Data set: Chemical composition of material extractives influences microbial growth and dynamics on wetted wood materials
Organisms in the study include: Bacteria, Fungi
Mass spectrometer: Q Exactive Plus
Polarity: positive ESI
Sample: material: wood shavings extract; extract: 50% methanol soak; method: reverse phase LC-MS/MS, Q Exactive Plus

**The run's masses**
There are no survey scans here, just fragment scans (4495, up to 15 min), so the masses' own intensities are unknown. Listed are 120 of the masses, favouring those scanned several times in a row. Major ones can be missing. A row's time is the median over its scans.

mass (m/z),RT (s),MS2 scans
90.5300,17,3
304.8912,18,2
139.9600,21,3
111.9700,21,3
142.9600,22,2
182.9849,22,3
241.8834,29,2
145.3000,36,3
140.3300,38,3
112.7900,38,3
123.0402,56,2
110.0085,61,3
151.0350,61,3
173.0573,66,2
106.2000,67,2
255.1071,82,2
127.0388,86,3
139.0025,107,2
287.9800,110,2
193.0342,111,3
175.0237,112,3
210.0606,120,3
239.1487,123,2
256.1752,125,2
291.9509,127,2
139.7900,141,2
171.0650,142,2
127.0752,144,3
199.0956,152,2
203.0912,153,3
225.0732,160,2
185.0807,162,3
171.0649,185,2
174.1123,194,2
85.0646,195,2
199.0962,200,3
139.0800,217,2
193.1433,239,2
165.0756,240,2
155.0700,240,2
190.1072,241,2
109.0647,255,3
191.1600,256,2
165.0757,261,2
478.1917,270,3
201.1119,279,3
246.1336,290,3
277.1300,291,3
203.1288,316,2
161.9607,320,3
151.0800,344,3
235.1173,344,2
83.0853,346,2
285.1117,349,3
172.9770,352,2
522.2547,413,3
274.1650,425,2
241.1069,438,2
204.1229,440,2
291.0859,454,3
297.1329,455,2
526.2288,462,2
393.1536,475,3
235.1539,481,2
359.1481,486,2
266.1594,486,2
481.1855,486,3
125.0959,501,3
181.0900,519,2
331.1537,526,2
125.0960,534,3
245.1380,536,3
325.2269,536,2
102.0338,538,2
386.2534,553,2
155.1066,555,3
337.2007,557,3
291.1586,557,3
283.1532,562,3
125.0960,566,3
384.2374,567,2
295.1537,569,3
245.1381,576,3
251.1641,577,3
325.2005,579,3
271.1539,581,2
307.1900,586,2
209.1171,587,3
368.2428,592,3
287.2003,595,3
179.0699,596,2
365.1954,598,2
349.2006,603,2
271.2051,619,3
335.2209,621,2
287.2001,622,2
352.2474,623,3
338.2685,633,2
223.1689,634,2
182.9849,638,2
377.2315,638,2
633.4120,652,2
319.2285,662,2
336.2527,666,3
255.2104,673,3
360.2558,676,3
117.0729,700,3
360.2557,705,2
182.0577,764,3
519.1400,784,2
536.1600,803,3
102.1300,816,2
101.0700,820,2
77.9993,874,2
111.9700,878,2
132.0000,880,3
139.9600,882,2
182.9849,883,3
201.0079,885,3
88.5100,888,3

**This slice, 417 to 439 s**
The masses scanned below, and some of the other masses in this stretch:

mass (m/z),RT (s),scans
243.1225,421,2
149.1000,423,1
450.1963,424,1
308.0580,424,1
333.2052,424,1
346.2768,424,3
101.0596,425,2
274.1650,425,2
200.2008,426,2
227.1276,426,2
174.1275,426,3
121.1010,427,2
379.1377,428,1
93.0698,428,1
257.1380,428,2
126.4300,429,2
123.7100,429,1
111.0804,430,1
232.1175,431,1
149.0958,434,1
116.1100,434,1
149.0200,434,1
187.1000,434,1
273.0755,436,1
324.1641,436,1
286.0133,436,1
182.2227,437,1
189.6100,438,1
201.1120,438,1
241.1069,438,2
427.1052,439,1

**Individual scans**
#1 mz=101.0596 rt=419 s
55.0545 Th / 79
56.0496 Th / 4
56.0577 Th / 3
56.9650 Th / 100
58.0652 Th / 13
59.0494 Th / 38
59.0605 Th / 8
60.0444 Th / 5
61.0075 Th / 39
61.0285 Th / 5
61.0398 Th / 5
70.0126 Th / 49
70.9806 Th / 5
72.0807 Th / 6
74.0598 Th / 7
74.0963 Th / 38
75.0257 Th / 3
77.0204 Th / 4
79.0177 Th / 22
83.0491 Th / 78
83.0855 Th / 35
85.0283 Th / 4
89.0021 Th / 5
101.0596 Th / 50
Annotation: Likely formula C5H8O2 ([M+H]+, ion C5H9O2+).

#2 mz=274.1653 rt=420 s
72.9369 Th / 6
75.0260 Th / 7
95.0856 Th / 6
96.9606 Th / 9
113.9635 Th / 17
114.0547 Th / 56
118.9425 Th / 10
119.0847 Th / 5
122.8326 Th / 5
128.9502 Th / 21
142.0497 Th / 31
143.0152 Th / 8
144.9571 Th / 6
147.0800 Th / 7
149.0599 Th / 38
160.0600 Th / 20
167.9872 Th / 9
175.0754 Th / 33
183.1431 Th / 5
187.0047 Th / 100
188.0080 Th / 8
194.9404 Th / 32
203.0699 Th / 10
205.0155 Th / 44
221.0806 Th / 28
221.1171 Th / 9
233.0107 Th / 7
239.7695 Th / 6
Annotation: Tentative composition C13H24NO5+. A better scan would help confirm this. Some main peaks are unassigned, so the spectrum may be mixed.

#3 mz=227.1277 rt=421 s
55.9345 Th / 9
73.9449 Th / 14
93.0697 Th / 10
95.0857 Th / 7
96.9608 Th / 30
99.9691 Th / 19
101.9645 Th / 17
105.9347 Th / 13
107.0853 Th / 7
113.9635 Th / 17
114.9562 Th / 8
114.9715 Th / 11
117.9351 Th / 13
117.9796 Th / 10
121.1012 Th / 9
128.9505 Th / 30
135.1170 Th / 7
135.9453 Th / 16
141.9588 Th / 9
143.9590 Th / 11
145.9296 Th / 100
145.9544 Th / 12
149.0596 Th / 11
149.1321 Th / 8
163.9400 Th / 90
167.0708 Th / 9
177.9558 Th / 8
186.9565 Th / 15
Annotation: Reads as inorganic or metal-containing ion. (p = 0.80)

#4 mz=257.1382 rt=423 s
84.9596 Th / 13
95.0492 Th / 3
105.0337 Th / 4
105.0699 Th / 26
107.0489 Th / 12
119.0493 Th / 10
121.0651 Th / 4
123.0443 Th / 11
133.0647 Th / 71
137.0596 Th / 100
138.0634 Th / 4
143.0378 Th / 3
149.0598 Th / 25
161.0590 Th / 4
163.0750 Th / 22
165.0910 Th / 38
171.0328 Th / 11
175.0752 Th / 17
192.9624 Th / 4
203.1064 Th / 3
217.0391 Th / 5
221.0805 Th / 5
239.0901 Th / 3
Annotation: Tentatively 2-[4-(3-Hydroxypropyl)-2-methoxyphenoxy]-1,3-propanediol, COc1cc(CCCO)ccc1OC(CO)CO (C13H20O5, [M+H]+). (p = 0.61).
Possible structures for C13H20O5 [M+H]+ (probability):
2-[4-(3-Hydroxypropyl)-2-methoxyphenoxy]-1,3-propanediol, COc1cc(CCCO)ccc1OC(CO)CO, p=0.61
not listed, p=0.39
Peak formulas, by exact mass:
105.0337: C7H5O+
105.0699: C8H9+
107.0489: C7H7O+
119.0493: C8H7O+
123.0443: C7H7O2+
133.0647: C9H9O+
137.0596: C8H9O2+
161.0590: C10H9O2+
163.0750: C10H11O2+
165.0910: C10H13O2+
175.0752: C11H11O2+

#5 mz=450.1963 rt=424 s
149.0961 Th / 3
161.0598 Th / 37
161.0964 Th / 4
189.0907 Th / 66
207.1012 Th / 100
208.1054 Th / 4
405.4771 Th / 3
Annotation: Tentative composition C19H32NO11+. (p = 0.68).
Peak formulas, by exact mass:
161.0598: C10H9O2+
189.0907: C12H13O2+
207.1012: C12H15O3+

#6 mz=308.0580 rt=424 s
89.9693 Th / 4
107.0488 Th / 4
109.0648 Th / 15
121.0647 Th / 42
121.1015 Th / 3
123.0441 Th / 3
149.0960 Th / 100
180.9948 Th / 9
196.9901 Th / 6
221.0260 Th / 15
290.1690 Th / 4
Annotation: Best formula C14H13NO5S as [M+H]+; not identified further.
Peak formulas, by exact mass:
107.0488: C7H7O+
109.0648: C7H9O+
121.0647: C8H9O+
180.9948: C8H5O3S+
196.9901: C8H5O4S+
221.0260: C11H9O3S+

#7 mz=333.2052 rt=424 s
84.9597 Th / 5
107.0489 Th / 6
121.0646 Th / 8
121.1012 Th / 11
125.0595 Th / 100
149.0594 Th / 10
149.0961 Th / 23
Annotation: Composition C20H29O4+; not identified further. (p = 1.00).
Peak formulas, by exact mass:
107.0489: C7H7O+
121.0646: C8H9O+
121.1012: C9H13+
125.0595: C7H9O2+
149.0594: C9H9O2+
149.0961: C10H13O+

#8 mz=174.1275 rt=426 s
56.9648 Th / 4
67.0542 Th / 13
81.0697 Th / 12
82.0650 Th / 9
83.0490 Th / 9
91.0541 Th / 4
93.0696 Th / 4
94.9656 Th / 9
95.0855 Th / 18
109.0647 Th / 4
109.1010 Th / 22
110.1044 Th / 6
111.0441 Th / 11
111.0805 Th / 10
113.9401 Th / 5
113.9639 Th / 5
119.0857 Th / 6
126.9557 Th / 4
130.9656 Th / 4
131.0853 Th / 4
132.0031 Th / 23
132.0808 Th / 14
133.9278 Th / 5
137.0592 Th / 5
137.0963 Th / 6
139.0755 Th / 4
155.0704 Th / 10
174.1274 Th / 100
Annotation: Tentative composition C12H16N+.

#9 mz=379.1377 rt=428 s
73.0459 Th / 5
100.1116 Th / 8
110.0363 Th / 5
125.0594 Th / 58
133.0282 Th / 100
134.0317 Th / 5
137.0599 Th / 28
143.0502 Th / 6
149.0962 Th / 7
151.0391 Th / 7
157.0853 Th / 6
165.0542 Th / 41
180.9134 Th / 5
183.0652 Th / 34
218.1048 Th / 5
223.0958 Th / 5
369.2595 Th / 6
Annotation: Small ions: 149.0962 C10H13O+, 137.0599 C8H9O2+, 125.0594 C7H9O2+, 100.1116 C6H14N+. No formula scored well. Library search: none.

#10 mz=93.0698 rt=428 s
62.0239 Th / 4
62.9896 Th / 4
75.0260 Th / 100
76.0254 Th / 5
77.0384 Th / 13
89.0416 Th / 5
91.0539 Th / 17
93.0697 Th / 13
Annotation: Composition C7H9+; not identified further. Some main peaks are unassigned, so the spectrum may be mixed.

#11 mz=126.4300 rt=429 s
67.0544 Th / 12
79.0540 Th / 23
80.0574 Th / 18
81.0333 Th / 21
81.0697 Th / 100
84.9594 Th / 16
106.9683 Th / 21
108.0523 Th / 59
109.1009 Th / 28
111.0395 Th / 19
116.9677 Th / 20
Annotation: No formula scored well. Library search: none.

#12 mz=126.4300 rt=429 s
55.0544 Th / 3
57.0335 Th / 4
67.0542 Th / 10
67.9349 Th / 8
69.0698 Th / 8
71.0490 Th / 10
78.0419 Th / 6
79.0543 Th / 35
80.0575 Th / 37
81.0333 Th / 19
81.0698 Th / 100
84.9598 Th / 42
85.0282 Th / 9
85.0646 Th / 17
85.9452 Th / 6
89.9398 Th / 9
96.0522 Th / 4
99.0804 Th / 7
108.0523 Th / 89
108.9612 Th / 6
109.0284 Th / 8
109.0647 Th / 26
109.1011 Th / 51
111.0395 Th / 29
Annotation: No formula scored well. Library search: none.

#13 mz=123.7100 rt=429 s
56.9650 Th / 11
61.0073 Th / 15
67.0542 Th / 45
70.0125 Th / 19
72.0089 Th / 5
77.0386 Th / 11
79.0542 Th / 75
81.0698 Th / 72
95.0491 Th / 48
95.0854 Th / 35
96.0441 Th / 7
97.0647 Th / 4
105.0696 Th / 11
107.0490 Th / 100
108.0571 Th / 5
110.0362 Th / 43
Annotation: No formula scored well. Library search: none.

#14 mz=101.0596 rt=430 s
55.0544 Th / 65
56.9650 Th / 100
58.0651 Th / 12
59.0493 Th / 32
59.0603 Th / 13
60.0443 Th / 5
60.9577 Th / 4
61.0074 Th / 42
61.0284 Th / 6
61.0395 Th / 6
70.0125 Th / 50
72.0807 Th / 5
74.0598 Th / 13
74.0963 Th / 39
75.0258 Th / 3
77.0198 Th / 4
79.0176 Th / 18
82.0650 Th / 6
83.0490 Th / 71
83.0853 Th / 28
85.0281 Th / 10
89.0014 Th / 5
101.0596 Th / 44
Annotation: Likely formula C5H8O2 ([M+H]+, ion C5H9O2+).

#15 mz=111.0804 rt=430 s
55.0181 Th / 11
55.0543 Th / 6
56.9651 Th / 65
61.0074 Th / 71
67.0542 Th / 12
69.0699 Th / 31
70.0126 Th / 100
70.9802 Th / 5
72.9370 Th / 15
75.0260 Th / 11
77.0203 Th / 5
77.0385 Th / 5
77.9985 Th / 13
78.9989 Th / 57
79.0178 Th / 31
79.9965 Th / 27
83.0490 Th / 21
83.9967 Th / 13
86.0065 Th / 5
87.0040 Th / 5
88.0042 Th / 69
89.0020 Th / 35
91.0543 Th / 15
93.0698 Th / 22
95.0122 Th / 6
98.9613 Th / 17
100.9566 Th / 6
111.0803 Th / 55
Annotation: Likely formula C7H10O ([M+H]+, ion C7H11O+). Some main peaks are unassigned, so the spectrum may be mixed.

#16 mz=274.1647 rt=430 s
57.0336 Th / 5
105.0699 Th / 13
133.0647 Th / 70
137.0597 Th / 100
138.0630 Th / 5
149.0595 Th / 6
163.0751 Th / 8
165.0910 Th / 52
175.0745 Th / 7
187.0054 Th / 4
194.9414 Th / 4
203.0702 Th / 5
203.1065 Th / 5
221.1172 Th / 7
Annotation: Comes out with scan 4, and together they fit one molecule, C13H20O5, as [M+H]+ there and [M+NH4]+ here. So this ion is probably C13H24NO5+.
Peak formulas, by exact mass:
57.0336: C3H5O+
105.0699: C8H9+
133.0647: C9H9O+
137.0597: C8H9O2+
149.0595: C9H9O2+
163.0751: C10H11O2+
165.0910: C10H13O2+
175.0745: C11H11O2+
203.1065: C13H15O2+
221.1172: C13H17O3+

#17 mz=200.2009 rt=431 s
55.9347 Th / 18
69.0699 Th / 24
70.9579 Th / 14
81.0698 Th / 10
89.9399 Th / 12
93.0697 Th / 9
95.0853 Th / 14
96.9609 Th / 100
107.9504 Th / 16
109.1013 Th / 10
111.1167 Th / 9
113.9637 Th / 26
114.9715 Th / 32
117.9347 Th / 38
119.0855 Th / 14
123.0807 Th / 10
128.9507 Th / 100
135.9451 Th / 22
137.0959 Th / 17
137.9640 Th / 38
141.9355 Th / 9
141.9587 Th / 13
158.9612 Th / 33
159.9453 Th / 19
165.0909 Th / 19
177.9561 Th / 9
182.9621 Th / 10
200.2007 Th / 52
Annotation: Tentative composition C12H26NO+. A better scan would help confirm this. Some main peaks are unassigned, so the spectrum may be mixed.

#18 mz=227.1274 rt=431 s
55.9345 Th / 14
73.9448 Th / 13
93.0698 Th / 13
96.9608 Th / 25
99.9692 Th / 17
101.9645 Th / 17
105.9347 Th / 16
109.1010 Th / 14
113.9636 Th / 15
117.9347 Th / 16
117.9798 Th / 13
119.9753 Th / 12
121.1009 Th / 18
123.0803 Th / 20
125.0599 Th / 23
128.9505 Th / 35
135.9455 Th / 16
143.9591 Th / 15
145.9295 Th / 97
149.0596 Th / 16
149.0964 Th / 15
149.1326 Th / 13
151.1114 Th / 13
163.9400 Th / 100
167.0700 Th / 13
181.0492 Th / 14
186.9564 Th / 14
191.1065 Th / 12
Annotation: Reads as inorganic or metal-containing ion. (p = 0.80)

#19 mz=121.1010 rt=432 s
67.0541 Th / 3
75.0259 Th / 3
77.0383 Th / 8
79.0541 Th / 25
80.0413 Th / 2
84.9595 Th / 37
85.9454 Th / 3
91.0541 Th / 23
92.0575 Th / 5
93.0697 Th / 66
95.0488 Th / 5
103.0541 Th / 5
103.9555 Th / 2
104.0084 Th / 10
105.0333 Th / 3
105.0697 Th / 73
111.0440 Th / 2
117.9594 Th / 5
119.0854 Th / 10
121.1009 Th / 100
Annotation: Composition C9H13+; not identified further. (p = 1.00).
Peak formulas, by exact mass:
77.0383: C6H5+
79.0541: C6H7+
91.0541: C7H7+
93.0697: C7H9+
105.0697: C8H9+
121.1009: C9H13+ (precursor)

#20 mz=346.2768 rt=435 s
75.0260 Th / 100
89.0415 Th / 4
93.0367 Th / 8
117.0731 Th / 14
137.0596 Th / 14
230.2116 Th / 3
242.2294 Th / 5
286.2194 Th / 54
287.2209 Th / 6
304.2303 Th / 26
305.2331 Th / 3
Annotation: Losses from the precursor: C3H6 to 304.2303. Tentative formulas, best first: C19H40NO2S+, score 0.76. If right, neutral C19H39NO2S, [M+H]+. Under C19H40NO2S+: assigned ions: 304.2303 C16H34NO2S+, 286.2194 C16H32NOS+, 117.0731 C6H13S+, 93.0367 C3H9OS+, 75.0260 C3H7S+. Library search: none.

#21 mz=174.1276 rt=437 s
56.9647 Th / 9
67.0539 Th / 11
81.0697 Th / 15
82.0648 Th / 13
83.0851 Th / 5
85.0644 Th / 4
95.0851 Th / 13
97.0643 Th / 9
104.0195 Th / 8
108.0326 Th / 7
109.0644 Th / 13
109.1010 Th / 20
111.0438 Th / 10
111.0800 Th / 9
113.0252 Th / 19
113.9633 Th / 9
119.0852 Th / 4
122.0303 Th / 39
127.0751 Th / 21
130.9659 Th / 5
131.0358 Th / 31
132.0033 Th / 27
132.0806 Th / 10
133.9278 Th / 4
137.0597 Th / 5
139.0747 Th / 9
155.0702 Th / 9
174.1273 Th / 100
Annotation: Tentative composition C12H16N+.

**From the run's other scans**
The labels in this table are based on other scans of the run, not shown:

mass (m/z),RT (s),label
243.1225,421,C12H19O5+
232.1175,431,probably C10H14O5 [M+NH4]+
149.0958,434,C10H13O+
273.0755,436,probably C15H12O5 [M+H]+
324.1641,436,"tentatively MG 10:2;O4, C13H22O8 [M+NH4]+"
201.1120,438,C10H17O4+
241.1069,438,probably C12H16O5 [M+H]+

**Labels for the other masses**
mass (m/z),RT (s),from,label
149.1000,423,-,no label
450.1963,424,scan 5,tentatively C19H32NO11+
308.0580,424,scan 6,probably C14H13NO5S [M+H]+
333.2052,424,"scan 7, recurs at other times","C20H29O4+ (perhaps background, or a peak's tail)"
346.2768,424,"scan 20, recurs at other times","no label (perhaps background, or a peak's tail)"
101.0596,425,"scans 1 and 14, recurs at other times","probably C5H8O2 [M+H]+ (perhaps background, or a peak's tail)"
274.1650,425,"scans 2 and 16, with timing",probably [M+NH4]+ of the molecule that gives 257.1380 (C13H20O5)
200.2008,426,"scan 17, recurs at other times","tentatively C12H26NO+ (the spectrum may be mixed) (perhaps background, or a peak's tail)"
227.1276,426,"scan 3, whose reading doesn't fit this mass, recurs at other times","no label (perhaps background, or a peak's tail)"
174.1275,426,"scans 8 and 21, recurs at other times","tentatively C12H16N+ (perhaps background, or a peak's tail)"
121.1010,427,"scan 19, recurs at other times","C9H13+ (perhaps background, or a peak's tail)"
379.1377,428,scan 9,no label
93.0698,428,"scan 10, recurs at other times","probably C7H9+ (the spectrum may be mixed) (perhaps background, or a peak's tail)"
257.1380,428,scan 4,"tentatively 2-[4-(3-Hydroxypropyl)-2-methoxyphenoxy]-1,3-propanediol, C13H20O5 [M+H]+"
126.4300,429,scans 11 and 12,no label
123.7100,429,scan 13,no label
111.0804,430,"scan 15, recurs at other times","probably C7H10O [M+H]+ (the spectrum may be mixed) (perhaps background, or a peak's tail)"
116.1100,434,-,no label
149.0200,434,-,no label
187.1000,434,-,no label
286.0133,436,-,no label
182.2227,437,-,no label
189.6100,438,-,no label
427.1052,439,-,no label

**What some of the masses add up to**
- At 428 s, 2 masses probably come from one molecule, tentatively 2-[4-(3-Hydroxypropyl)-2-methoxyphenoxy]-1,3-propanediol (C13H20O5): 257.1380 [M+H]+ and 274.1650 [M+NH4]+.